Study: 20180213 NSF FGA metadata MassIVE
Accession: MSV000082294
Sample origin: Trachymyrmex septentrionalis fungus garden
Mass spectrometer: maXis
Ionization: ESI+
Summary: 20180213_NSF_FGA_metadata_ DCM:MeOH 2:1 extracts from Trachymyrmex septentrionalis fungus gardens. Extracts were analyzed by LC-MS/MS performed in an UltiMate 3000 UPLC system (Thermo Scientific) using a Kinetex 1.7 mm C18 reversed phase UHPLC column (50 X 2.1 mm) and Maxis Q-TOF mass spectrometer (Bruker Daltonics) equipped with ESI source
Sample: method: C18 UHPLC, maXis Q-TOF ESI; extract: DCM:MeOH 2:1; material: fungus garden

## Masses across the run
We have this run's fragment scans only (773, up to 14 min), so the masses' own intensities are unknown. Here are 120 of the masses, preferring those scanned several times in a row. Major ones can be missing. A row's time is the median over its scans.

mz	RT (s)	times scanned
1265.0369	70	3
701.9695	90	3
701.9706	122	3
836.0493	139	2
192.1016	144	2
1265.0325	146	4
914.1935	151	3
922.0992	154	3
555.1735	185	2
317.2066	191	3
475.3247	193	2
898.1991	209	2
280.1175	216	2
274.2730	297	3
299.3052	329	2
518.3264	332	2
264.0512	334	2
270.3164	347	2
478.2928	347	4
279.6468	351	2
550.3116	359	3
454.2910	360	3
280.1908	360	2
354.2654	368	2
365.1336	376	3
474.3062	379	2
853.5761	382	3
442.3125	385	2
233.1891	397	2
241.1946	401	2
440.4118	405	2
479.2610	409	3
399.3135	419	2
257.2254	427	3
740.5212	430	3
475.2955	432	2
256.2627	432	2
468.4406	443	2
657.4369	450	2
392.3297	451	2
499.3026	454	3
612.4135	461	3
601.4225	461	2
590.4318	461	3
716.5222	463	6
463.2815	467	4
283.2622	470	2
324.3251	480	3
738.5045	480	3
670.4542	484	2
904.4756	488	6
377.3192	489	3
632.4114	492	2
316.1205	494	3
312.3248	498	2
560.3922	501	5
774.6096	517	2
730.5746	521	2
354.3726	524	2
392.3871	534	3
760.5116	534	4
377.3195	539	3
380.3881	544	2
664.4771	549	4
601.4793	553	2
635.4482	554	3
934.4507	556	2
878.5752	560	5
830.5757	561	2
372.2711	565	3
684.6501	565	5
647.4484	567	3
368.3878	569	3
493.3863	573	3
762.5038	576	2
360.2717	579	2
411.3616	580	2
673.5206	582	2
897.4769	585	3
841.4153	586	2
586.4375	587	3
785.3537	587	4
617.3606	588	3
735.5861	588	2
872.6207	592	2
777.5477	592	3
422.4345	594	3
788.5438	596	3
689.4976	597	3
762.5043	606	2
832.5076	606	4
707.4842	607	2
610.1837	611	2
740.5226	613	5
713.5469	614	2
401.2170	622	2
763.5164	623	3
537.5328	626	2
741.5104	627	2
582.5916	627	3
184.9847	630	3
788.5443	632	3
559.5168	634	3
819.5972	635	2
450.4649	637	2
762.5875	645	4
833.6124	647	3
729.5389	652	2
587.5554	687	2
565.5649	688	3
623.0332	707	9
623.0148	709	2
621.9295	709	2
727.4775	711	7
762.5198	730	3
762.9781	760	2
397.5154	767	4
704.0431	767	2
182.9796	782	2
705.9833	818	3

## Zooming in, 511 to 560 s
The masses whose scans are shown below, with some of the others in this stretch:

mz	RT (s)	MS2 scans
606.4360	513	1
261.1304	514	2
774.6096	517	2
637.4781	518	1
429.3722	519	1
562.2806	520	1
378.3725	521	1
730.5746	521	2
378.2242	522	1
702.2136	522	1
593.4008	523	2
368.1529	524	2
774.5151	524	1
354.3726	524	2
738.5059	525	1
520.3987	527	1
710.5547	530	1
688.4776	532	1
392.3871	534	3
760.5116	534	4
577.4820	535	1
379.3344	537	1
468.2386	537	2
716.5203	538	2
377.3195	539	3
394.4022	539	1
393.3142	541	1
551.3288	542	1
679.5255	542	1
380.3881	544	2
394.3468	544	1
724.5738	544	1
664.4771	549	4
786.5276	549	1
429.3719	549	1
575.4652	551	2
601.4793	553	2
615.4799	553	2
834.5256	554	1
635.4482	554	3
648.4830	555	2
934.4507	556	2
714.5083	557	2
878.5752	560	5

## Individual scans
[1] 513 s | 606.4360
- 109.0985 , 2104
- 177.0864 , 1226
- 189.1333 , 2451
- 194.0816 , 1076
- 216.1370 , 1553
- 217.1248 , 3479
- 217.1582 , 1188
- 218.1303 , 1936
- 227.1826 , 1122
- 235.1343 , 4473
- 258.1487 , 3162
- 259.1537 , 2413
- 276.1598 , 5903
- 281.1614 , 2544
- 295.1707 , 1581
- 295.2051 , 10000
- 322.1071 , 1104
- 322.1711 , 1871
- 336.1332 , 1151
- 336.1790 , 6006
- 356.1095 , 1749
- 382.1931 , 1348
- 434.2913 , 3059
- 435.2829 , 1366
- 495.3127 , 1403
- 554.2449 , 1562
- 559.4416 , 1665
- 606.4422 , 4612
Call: Unassigned.

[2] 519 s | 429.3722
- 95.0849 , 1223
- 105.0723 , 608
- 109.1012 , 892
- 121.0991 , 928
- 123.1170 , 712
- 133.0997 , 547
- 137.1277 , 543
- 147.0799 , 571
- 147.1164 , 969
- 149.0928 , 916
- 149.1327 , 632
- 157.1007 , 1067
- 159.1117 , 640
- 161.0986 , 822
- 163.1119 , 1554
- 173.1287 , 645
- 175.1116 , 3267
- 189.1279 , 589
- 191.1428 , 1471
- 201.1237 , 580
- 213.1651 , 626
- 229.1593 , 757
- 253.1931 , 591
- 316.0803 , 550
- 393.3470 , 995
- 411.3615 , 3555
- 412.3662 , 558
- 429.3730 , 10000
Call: Fragments: 411.3615 C29H47O+, 191.1428 C13H19O+, 175.1116 C12H15O+, 163.1119 C11H15O+, 157.1007 C12H13+, 95.0849 C7H11+. Ion C29H49O2+, likely [M+H]+ of C29H48O2; structure open. Estimated probability 0.84.
Ranked candidates for C29H48O2 [M+H]+: CCC(CCC(C)C1CCC2C3C(=O)C=C4CC(O)CCC4(C)C3CCC12C)C(C)C (0.43); CCC(CCC(C)C1CCC2C3C(C=O)=C4CC(O)CCC4(C)C3CCC12C)C(C)C (0.10); Stigmastane-3,6-dione, CCC(CCC(C)C1CCC2C3CC(=O)C4CC(=O)CCC4(C)C3CCC12C)C(C)C (0.08); CC(C)C(C)C(C)CC(C)C1CCC2C3C(=O)C=C4CC(O)CCC4(C)C3CCC12C (in silico) (0.03); not listed (0.36)

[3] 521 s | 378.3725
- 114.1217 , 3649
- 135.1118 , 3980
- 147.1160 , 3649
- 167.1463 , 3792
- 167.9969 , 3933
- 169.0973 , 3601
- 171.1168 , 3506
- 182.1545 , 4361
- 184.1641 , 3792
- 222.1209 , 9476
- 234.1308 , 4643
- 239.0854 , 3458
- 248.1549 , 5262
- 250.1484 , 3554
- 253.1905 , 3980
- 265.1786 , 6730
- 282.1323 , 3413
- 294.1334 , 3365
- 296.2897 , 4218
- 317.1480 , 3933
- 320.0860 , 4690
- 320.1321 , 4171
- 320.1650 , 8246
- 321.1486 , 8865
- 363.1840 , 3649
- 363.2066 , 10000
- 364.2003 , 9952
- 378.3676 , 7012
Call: By mass alone: 171.1168 C13H15+, 135.1118 C5H15N2O2+.

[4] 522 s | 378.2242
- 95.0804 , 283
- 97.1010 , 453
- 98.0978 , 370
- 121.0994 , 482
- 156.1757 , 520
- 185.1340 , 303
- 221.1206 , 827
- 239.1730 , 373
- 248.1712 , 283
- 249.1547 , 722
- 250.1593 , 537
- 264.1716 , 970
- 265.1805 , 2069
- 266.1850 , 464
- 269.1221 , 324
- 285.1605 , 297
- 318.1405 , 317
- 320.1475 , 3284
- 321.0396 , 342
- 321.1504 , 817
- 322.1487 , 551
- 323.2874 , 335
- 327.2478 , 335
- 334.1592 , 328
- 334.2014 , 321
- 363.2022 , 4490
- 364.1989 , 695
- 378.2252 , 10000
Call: Peaks explained: 320.1475 C21H22NS+, 250.1593 C18H20N+, 156.1757 C10H22N+. Ion C25H32NS+, likely [M+H]+ of C25H31NS; structure open. Estimated probability 0.80.

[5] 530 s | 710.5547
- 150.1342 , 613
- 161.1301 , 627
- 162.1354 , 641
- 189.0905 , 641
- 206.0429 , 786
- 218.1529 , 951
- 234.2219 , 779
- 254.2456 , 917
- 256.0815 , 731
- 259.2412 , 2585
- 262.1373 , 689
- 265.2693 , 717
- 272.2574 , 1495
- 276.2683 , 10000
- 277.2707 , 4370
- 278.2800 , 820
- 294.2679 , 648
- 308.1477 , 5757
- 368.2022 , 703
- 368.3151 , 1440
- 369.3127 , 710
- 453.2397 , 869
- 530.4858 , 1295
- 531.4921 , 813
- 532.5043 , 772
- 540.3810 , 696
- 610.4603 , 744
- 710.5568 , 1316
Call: Fragments: 308.1477 C16H22NO5+, 276.2683 C19H34N+, 259.2412 C19H31+. Probably HexCer 35:3;O2, C41H75NO8, as [M+H]+. Estimated probability 0.75.

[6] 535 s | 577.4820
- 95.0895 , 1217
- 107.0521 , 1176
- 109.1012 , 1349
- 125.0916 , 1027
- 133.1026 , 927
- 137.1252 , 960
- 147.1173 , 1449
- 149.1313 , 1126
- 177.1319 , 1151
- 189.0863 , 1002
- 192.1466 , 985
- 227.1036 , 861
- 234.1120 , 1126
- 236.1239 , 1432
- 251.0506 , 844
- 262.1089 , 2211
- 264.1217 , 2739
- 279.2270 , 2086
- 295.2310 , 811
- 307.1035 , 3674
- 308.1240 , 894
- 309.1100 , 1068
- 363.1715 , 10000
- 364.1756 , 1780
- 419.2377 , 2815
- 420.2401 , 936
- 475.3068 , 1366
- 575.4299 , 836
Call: By mass alone: 147.1173 C11H15+, 109.1012 C8H13+.

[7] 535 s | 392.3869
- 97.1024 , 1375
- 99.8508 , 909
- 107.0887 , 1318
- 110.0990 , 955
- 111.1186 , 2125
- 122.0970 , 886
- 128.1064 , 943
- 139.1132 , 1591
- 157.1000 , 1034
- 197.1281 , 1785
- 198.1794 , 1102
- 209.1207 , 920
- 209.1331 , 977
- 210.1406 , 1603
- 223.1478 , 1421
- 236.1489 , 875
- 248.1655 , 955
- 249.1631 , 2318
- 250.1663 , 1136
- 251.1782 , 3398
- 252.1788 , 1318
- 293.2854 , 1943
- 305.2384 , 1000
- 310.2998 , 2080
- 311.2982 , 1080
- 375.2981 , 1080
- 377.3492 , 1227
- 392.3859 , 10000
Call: Best ion formula, uncertain: C26H50NO+. A better scan would help confirm this. Some main peaks are unassigned, so the spectrum may be mixed.

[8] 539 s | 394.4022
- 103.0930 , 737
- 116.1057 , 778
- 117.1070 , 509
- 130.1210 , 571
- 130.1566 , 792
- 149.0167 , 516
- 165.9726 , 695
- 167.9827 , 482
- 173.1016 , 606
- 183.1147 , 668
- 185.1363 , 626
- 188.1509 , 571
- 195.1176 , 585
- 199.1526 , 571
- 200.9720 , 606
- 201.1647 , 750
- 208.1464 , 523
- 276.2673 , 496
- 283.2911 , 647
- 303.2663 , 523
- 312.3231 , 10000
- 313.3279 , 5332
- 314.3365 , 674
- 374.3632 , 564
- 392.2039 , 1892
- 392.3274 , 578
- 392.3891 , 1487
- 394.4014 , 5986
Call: Ion C26H52NO+, likely [M+H]+ of C26H51NO; structure open. A better scan would help confirm this. Estimated probability 0.91.
Ranked candidates for C26H51NO [M+H]+: CCCCCCCCCCCCCCCCCCCC(=O)NC1CCCCC1 (in silico) (0.11); not listed (0.89)

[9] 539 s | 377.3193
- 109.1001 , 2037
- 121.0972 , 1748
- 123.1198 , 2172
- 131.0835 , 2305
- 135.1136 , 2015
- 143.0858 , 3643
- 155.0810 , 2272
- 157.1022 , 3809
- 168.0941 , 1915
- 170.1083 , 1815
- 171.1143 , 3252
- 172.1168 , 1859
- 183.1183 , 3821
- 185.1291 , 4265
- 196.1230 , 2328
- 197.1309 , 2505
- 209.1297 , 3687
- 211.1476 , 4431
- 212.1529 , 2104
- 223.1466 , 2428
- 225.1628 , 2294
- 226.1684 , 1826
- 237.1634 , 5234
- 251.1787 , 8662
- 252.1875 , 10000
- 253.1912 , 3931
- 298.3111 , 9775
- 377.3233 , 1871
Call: Fragments: 251.1787 C19H23+, 237.1634 C18H21+, 211.1476 C16H19+, 157.1022 C12H13+. Best ion formula, uncertain: C28H41+.

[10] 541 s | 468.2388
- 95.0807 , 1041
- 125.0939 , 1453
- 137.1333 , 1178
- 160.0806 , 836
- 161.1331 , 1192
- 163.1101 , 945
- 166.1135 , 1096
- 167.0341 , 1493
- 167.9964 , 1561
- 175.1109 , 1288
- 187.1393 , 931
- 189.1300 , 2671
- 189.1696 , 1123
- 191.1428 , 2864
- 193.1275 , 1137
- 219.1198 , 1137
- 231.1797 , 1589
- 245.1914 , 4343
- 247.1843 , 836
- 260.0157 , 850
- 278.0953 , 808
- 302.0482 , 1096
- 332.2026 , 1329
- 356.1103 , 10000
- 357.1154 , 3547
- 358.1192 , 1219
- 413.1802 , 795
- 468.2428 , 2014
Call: By mass alone: 161.1331 C12H17+, 137.1333 C10H17+.

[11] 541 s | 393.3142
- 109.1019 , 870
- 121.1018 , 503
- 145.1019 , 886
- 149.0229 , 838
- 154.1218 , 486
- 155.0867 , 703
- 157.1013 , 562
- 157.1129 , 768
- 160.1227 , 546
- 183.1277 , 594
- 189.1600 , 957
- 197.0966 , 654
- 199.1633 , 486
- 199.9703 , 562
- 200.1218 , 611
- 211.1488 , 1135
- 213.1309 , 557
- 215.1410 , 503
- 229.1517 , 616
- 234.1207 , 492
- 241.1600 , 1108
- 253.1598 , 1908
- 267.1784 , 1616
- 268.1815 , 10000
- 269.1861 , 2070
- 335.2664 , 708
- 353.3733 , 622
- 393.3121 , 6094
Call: Fragment formulas: 253.1598 C18H21O+, 241.1600 C17H21O+, 211.1488 C16H19+, 145.1019 C11H13+. Best ion formula, uncertain: C28H41O+. Estimated probability 0.86.
Ranked candidates: Ergosterol peroxide, CC(C)C(C)C=CC(C)C1CCC2C1(C)CCC1C23C=CC2(CC(O)CCC12C)OO3 as [M+H-2H2O]+ (0.24); CC(C)c1c2c(cc3c4c(oc13)CCCCCC4)C1(C)CCCC(C)(C)C1CC2 as [M+H]+ (0.04); not listed (0.72)

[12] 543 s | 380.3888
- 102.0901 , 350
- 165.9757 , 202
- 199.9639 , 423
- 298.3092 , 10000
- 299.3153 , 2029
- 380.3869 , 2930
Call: Ion C25H50NO+, likely [M+H]+ of C25H49NO; structure open. Estimated probability 0.73.

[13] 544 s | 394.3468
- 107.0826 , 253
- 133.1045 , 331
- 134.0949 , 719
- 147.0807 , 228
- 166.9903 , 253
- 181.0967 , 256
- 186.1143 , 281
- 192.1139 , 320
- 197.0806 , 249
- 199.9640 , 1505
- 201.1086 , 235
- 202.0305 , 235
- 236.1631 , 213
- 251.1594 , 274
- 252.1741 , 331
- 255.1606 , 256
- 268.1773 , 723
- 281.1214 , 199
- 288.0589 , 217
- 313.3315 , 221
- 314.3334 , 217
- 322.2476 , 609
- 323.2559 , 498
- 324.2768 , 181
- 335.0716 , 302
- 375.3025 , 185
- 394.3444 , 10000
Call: Assigned product ions: 252.1741 C18H22N+, 134.0949 C9H12N+. Best ion formula, uncertain: C28H44N+.

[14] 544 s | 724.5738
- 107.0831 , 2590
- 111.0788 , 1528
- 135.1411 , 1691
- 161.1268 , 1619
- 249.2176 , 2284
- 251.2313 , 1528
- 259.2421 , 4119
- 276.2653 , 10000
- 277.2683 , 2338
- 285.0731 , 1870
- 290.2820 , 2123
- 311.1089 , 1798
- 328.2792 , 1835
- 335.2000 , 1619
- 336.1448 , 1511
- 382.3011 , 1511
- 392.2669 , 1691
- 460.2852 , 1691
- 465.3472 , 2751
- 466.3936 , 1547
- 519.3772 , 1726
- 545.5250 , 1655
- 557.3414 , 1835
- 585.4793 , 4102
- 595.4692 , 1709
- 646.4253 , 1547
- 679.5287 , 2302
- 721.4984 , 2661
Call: Peaks explained: 595.4692 C39H63O4+, 290.2820 C20H36N+, 259.2421 C19H31+. Best ion formula, uncertain: C42H78NO8+.

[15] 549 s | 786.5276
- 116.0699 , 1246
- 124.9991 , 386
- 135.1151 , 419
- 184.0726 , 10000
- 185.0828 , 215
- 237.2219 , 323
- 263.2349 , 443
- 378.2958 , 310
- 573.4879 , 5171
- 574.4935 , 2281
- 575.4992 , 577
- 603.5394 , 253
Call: Assigned product ions: 573.4879 C37H65O4+, 184.0726 C5H15NO4P+. Probably PS 36:3, C42H76NO10P, as [M+H]+. Estimated probability 0.87.

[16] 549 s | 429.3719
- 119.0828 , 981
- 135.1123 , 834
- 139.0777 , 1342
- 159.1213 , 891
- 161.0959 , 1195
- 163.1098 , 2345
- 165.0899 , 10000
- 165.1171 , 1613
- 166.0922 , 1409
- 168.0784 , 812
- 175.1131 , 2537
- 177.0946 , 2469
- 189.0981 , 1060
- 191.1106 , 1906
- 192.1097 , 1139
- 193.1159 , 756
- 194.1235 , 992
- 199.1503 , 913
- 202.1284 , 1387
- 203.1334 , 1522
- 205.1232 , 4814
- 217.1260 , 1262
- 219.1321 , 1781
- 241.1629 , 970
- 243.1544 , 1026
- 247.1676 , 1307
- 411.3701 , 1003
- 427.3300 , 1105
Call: Peaks explained: 247.1676 C16H23O2+, 205.1232 C13H17O2+, 165.0899 C10H13O2+, 161.0959 C11H13O+. Composition C29H49O2+; not identified further.

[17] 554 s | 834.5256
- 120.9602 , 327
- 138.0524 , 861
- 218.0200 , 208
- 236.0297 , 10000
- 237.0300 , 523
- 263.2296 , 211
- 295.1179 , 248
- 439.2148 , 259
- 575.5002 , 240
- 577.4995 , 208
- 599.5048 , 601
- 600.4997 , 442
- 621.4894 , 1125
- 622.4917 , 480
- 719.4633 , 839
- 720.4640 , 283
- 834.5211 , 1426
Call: Ion C44H78NNaO10P+, likely [M+Na]+ of C44H78NO10P; structure open. Estimated probability 0.73.

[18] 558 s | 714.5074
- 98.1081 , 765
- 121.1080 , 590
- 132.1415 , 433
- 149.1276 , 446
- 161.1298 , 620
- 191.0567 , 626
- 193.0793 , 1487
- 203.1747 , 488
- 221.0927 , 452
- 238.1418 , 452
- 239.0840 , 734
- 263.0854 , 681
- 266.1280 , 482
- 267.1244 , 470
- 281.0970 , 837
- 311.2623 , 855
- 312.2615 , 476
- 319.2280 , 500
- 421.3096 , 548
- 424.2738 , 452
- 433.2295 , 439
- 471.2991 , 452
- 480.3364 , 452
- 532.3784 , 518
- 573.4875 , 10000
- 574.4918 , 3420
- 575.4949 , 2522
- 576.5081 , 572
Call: Level 3: PE 34:3 | C39H72NO8P | [M+H]+.

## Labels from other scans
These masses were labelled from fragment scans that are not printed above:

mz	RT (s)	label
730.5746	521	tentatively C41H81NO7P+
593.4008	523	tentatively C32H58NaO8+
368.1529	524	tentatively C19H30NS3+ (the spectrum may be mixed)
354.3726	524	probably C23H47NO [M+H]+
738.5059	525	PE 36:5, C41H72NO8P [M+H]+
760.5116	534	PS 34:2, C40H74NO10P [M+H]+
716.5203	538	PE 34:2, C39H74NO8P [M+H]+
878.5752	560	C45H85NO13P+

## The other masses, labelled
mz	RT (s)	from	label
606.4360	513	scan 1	no label
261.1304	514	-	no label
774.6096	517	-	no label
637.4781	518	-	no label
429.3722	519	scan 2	probably C29H48O2 [M+H]+
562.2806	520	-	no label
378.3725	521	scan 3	no label
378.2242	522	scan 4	probably C25H31NS [M+H]+
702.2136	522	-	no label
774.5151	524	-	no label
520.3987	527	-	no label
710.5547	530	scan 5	likely HexCer 35:3;O2, C41H75NO8 [M+H]+
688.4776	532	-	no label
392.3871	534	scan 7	tentatively C26H50NO+ (the spectrum may be mixed)
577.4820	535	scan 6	no label
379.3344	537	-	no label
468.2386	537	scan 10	no label
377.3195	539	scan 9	tentatively C28H41+
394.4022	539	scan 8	probably C26H51NO [M+H]+
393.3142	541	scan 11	tentatively C28H41O+
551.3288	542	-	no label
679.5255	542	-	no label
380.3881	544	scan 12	probably C25H49NO [M+H]+
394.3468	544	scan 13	tentatively C28H44N+
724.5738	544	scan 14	tentatively C42H78NO8+
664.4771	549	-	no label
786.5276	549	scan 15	likely PS 36:3, C42H76NO10P [M+H]+
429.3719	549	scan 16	probably C29H49O2+
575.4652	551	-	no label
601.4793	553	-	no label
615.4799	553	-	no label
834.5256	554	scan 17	probably C44H78NO10P [M+Na]+
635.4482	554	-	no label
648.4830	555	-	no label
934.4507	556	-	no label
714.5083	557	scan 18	PE 34:3, C39H72NO8P [M+H]+